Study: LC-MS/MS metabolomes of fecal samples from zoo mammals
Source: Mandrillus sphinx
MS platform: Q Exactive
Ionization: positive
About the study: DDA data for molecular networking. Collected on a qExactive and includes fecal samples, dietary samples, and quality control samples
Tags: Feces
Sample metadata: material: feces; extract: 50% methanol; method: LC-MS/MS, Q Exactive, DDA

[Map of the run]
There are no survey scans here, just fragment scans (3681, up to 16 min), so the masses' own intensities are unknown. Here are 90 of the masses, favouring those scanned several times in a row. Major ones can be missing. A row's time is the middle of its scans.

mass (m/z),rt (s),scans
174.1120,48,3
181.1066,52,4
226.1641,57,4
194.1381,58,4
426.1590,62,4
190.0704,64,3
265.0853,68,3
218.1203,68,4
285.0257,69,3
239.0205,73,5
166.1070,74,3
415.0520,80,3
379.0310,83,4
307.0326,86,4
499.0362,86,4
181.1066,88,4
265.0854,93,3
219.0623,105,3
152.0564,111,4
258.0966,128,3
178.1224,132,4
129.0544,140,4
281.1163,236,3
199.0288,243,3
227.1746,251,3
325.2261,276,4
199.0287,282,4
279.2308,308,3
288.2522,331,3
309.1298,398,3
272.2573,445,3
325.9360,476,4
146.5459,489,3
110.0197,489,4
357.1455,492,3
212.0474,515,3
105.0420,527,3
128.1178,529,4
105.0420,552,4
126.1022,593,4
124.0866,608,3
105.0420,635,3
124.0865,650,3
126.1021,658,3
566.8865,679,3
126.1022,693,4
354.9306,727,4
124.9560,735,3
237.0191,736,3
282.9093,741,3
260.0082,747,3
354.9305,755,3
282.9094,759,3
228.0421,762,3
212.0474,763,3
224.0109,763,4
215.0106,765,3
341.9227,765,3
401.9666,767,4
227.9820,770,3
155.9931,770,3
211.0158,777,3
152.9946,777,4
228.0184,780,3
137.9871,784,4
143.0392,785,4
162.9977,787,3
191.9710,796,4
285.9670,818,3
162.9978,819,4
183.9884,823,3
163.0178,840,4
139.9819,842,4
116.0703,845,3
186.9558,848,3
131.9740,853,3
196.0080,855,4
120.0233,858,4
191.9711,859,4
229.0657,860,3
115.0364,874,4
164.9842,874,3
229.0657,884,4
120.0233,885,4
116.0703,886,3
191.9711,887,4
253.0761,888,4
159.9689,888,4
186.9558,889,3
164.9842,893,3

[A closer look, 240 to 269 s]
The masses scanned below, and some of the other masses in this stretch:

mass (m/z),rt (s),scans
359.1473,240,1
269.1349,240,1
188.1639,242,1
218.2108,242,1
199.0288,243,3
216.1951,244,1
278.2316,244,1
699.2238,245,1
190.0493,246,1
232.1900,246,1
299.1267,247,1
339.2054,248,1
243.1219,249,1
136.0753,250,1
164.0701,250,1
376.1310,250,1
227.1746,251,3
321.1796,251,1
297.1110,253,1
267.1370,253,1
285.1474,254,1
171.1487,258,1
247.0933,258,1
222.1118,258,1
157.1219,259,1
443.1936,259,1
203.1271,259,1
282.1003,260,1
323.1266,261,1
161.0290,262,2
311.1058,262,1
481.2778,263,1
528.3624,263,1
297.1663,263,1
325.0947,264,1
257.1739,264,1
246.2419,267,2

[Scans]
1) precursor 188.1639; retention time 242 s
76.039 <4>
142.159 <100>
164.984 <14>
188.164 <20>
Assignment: C10H22NO2+; most likely C10H21NO2 as [M+H]+. No structure assigned.
Structure candidates for C10H21NO2 [M+H]+, most likely first:
  2-(octylamino)acetic acid, CCCCCCCCNCC(=O)O 0.24
  not listed 0.76
Assigned peaks:
  76.039 = C2H6NO2+
  142.159 = C9H20N+ (CH2O2 lost)
  188.164 = C10H22NO2+ (precursor)

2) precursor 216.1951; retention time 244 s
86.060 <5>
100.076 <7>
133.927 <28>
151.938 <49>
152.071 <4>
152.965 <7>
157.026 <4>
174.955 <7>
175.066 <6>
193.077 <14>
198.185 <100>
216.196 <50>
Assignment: C12H26NO2+; most likely C12H25NO2 as [M+H]+. No structure assigned.
Assigned peaks:
  86.060 = C4H8NO+
  100.076 = C5H10NO+
  198.185 = C12H24NO+ (H2O lost)
  216.196 = C12H26NO2+ (precursor)

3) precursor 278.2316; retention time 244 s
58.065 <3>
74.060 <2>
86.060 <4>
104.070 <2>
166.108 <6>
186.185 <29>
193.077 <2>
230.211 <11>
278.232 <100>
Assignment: The ion is C14H32NO4+. Likely class: Organonitrogen compounds.
Assigned peaks:
  58.065 = C3H8N+
  74.060 = C3H8NO+
  86.060 = C4H8NO+
  104.070 = C4H10NO2+
  166.108 = C6H16NO4+
  186.185 = C11H24NO+ (C3H8O3 lost)
  230.211 = C13H28NO2+ (CH4O2 lost)
  278.232 = C14H32NO4+ (precursor)

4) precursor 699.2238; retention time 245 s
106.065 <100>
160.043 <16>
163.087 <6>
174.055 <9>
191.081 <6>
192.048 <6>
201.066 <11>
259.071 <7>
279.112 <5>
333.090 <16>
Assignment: The ion is C32H39N6O8S2+. Likely class: Peptidomimetics.
Assigned peaks:
  106.065 = C7H8N+
  160.043 = C6H10NO2S+
  163.087 = C9H11N2O+
  174.055 = C10H8NO2+
  191.081 = C10H11N2O2+
  192.048 = C10H10NOS+

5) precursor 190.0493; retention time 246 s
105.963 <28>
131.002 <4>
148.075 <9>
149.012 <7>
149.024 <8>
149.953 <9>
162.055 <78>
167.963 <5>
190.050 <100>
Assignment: C10H8NO3+; most likely C10H7NO3 as [M+H]+. No structure assigned.
Assigned peaks:
  149.024 = C8H5O3+ (C2H3N lost)
  162.055 = C9H8NO2+ (CO lost)
  190.050 = C10H8NO3+ (precursor)

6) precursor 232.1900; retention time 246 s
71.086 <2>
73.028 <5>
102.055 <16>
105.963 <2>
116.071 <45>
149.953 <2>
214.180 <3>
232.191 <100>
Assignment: C12H26NO3+; most likely C12H25NO3 as [M+H]+. No structure assigned.
Assigned peaks:
  71.086 = C5H11+
  73.028 = C3H5O2+
  102.055 = C4H8NO2+
  116.071 = C5H10NO2+
  214.180 = C12H24NO2+ (H2O lost)
  232.191 = C12H26NO3+ (precursor)

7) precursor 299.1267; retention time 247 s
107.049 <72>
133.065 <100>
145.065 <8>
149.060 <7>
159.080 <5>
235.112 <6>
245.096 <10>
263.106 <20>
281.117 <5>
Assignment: Putatively Enterolactone (C18H18O4, [M+H]+): c1ccc(O)cc1CC1C(=O)OCC1Cc1cccc(O)c1 A positional isomer or stereoisomer could give the same spectrum.
Assigned peaks:
  107.049 = C7H7O+
  133.065 = C9H9O+
  145.065 = C10H9O+
  149.060 = C9H9O2+
  159.080 = C11H11O+
  235.112 = C17H15O+ (CH2O2 + H2O lost)
  245.096 = C18H13O+ (3 H2O lost)
  263.106 = C18H15O2+ (2 H2O lost)
  281.117 = C18H17O3+ (H2O lost)

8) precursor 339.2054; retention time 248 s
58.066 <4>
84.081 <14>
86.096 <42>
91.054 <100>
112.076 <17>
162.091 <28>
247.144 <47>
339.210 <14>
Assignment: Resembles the [M]+ spectrum of Denatonium (CC[N+](CC)(CC(=O)Nc1c(C)cccc1C)Cc1ccccc1, m/z 325.2274); the precursor differs by +O -H2. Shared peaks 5, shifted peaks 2. Ion formula C21H27N2O2+. Likely change: CH2 oxidized to a carbonyl. The formula is firmer than the structure.
Assigned peaks:
  58.066 = C3H8N+
  84.081 = C5H10N+
  86.096 = C5H12N+
  91.054 = C7H7+
  112.076 = C6H10NO+
  162.091 = C10H12NO+
  247.144 = C14H19N2O2+ (C7H8 lost)
  339.210 = C21H27N2O2+ (precursor)

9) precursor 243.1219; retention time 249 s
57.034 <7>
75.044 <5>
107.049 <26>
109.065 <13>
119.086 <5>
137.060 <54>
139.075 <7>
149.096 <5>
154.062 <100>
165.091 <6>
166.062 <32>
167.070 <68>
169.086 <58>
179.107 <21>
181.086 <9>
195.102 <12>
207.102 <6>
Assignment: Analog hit: Guaifenesin | COc1ccccc1OCC(O)CO | [M+H]+ | delta +44.0262 | +C2H4O. 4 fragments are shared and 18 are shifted. Formula C12H18O5, [M+H]+. The scaffold is a hypothesis.
Assigned peaks:
  57.034 = C3H5O+
  75.044 = C3H7O2+
  107.049 = C7H7O+
  109.065 = C7H9O+
  137.060 = C8H9O2+
  139.075 = C8H11O2+
  149.096 = C10H13O+ (C2H6O4 lost)
  154.062 = C8H10O3+•
  165.091 = C10H13O2+ (C2H6O3 lost)
  166.062 = C9H10O3+•
  167.070 = C9H11O3+ (C3H8O2 lost)
  169.086 = C9H13O3+ (C3H6O2 lost)
  179.107 = C11H15O2+ (CH2O2 + H2O lost)
  181.086 = C10H13O3+ (C2H6O2 lost)
  195.102 = C11H15O3+ (CH4O2 lost)
  207.102 = C12H15O3+ (2 H2O lost)

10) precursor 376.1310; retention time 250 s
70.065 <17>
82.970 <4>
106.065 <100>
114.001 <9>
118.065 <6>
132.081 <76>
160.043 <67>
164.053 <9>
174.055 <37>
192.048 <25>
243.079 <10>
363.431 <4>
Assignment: C18H22N3O4S+; most likely C18H21N3O4S as [M+H]+. No structure assigned.
Assigned peaks:
  70.065 = C4H8N+
  106.065 = C7H8N+
  114.001 = C4H4NOS+
  118.065 = C8H8N+
  132.081 = C9H10N+
  160.043 = C6H10NO2S+
  164.053 = C9H10NS+
  174.055 = C10H8NO2+
  192.048 = C10H10NOS+
  243.079 = C10H15N2O3S+

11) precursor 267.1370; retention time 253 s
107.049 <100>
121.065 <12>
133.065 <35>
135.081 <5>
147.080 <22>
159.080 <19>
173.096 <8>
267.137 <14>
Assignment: The ion is C18H19O2+.
Assigned peaks:
  107.049 = C7H7O+
  121.065 = C8H9O+
  133.065 = C9H9O+
  135.081 = C9H11O+
  147.080 = C10H11O+
  159.080 = C11H11O+
  173.096 = C12H13O+ (C6H6O lost)
  267.137 = C18H19O2+ (precursor)

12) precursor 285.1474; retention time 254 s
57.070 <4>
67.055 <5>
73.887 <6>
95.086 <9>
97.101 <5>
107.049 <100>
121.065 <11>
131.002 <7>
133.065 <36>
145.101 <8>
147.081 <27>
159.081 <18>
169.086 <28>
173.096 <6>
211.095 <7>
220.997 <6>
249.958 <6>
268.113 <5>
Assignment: The ion is C18H21O3+.
Assigned peaks:
  57.070 = C4H9+
  67.055 = C5H7+
  95.086 = C7H11+
  97.101 = C7H13+
  107.049 = C7H7O+
  121.065 = C8H9O+
  133.065 = C9H9O+
  145.101 = C11H13+
  147.081 = C10H11O+
  159.081 = C11H11O+
  169.086 = C9H13O3+
  173.096 = C12H13O+

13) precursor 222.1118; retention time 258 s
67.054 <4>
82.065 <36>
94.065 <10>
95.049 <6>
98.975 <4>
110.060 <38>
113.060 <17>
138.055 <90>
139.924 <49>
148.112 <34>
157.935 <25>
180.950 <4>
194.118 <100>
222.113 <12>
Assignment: The ion is C12H16NO3+.
Assigned peaks:
  67.054 = C5H7+
  82.065 = C5H8N+
  94.065 = C6H8N+
  95.049 = C6H7O+
  110.060 = C6H8NO+
  113.060 = C6H9O2+
  138.055 = C7H8NO2+ (C5H8O lost)
  148.112 = C10H14N+ (C2H2O3 lost)
  194.118 = C11H16NO2+ (CO lost)
  222.113 = C12H16NO3+ (precursor)

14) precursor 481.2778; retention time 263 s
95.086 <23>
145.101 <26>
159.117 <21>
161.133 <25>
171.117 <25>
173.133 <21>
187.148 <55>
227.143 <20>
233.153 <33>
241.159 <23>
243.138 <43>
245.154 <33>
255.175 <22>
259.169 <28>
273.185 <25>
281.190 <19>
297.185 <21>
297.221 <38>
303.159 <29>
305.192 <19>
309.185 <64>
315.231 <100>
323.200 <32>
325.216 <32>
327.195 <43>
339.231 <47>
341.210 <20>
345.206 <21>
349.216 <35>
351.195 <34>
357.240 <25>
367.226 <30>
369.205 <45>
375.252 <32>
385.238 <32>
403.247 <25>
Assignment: Ion formula probably C26H41O8+.
Assigned peaks:
  95.086 = C7H11+
  145.101 = C11H13+
  159.117 = C12H15+
  161.133 = C12H17+
  171.117 = C13H15+
  173.133 = C13H17+
  187.148 = C14H19+
  227.143 = C16H19O+
  233.153 = C15H21O2+
  241.159 = C17H21O+
  243.138 = C16H19O2+
  245.154 = C16H21O2+
  255.175 = C18H23O+
  259.169 = C17H23O2+
  273.185 = C18H25O2+
  297.221 = C21H29O+
  303.159 = C18H23O4+
  315.231 = C21H31O2+
  339.231 = C23H31O2+
  345.206 = C21H29O4+
  349.216 = C24H29O2+
  351.195 = C23H27O3+
  367.226 = C24H31O3+
  369.205 = C23H29O4+
  385.238 = C24H33O4+
  403.247 = C24H35O5+ (C2H6O3 lost)

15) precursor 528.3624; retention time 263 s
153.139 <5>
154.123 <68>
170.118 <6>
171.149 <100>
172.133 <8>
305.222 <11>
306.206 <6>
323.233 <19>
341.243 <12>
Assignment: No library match. Tentative formulas, best first: C27H50N3O7+, score 0.37. Low-mass fragments fit 172.133 C9H18NO2+, 171.149 C9H19N2O+, 170.118 C9H16NO2+, 154.123 C9H16NO+, 153.139 C9H17N2+.

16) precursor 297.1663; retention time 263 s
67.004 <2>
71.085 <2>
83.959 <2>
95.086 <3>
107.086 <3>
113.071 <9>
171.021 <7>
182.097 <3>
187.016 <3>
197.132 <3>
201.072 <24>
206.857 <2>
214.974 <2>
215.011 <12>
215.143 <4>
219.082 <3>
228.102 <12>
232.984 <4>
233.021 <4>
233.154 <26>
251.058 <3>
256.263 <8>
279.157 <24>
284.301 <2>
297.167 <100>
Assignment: The ion is C14H26NaO5+. This ion alone may not settle the call.

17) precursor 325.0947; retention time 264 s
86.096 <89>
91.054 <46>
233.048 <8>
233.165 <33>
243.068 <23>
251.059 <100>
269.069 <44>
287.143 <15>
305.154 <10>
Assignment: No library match. Formula: undetermined. Low-mass fragments fit 91.054 C7H7+, 86.096 C5H12N+. Possible markers: 91.054 (benzyl or tropylium), 86.096 (leucine or isoleucine immonium).

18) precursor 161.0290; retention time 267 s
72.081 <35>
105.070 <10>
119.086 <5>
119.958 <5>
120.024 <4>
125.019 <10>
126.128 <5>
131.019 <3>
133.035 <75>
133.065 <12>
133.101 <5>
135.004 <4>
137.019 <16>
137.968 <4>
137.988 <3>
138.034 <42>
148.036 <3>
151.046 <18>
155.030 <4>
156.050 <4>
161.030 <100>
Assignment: Likely magnesium adduct ion: MgC4H9O5+.

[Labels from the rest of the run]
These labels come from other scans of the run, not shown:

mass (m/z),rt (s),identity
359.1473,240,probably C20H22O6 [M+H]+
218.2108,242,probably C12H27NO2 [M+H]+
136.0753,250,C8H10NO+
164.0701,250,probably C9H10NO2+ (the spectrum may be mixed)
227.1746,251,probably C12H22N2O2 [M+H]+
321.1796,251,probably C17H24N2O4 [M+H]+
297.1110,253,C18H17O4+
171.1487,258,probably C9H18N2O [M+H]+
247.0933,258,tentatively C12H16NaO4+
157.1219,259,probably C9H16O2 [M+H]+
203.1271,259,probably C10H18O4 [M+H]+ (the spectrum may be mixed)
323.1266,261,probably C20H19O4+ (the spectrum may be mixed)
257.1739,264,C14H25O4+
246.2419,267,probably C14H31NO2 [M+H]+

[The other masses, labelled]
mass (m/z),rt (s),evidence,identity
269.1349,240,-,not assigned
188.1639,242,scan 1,probably C10H21NO2 [M+H]+
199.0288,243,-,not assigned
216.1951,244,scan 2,probably C12H25NO2 [M+H]+
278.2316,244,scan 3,C14H32NO4+
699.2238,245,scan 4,C32H39N6O8S2+
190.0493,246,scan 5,probably C10H7NO3 [M+H]+
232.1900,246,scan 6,probably C12H25NO3 [M+H]+
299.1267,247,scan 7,"putatively Enterolactone, C18H18O4 [M+H]+"
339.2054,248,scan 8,C21H27N2O2+
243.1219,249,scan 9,probably C12H18O5 [M+H]+
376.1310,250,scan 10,probably C18H21N3O4S [M+H]+
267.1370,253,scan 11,C18H19O2+
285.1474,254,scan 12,C18H21O3+
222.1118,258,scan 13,C12H16NO3+
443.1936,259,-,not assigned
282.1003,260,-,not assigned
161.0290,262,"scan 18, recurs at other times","probably a magnesium adduct ion (perhaps background, or a peak's tail)"
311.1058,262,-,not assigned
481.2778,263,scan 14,tentatively C26H41O8+
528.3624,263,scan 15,not assigned
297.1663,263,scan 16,probably C14H26NaO5+
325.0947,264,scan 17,not assigned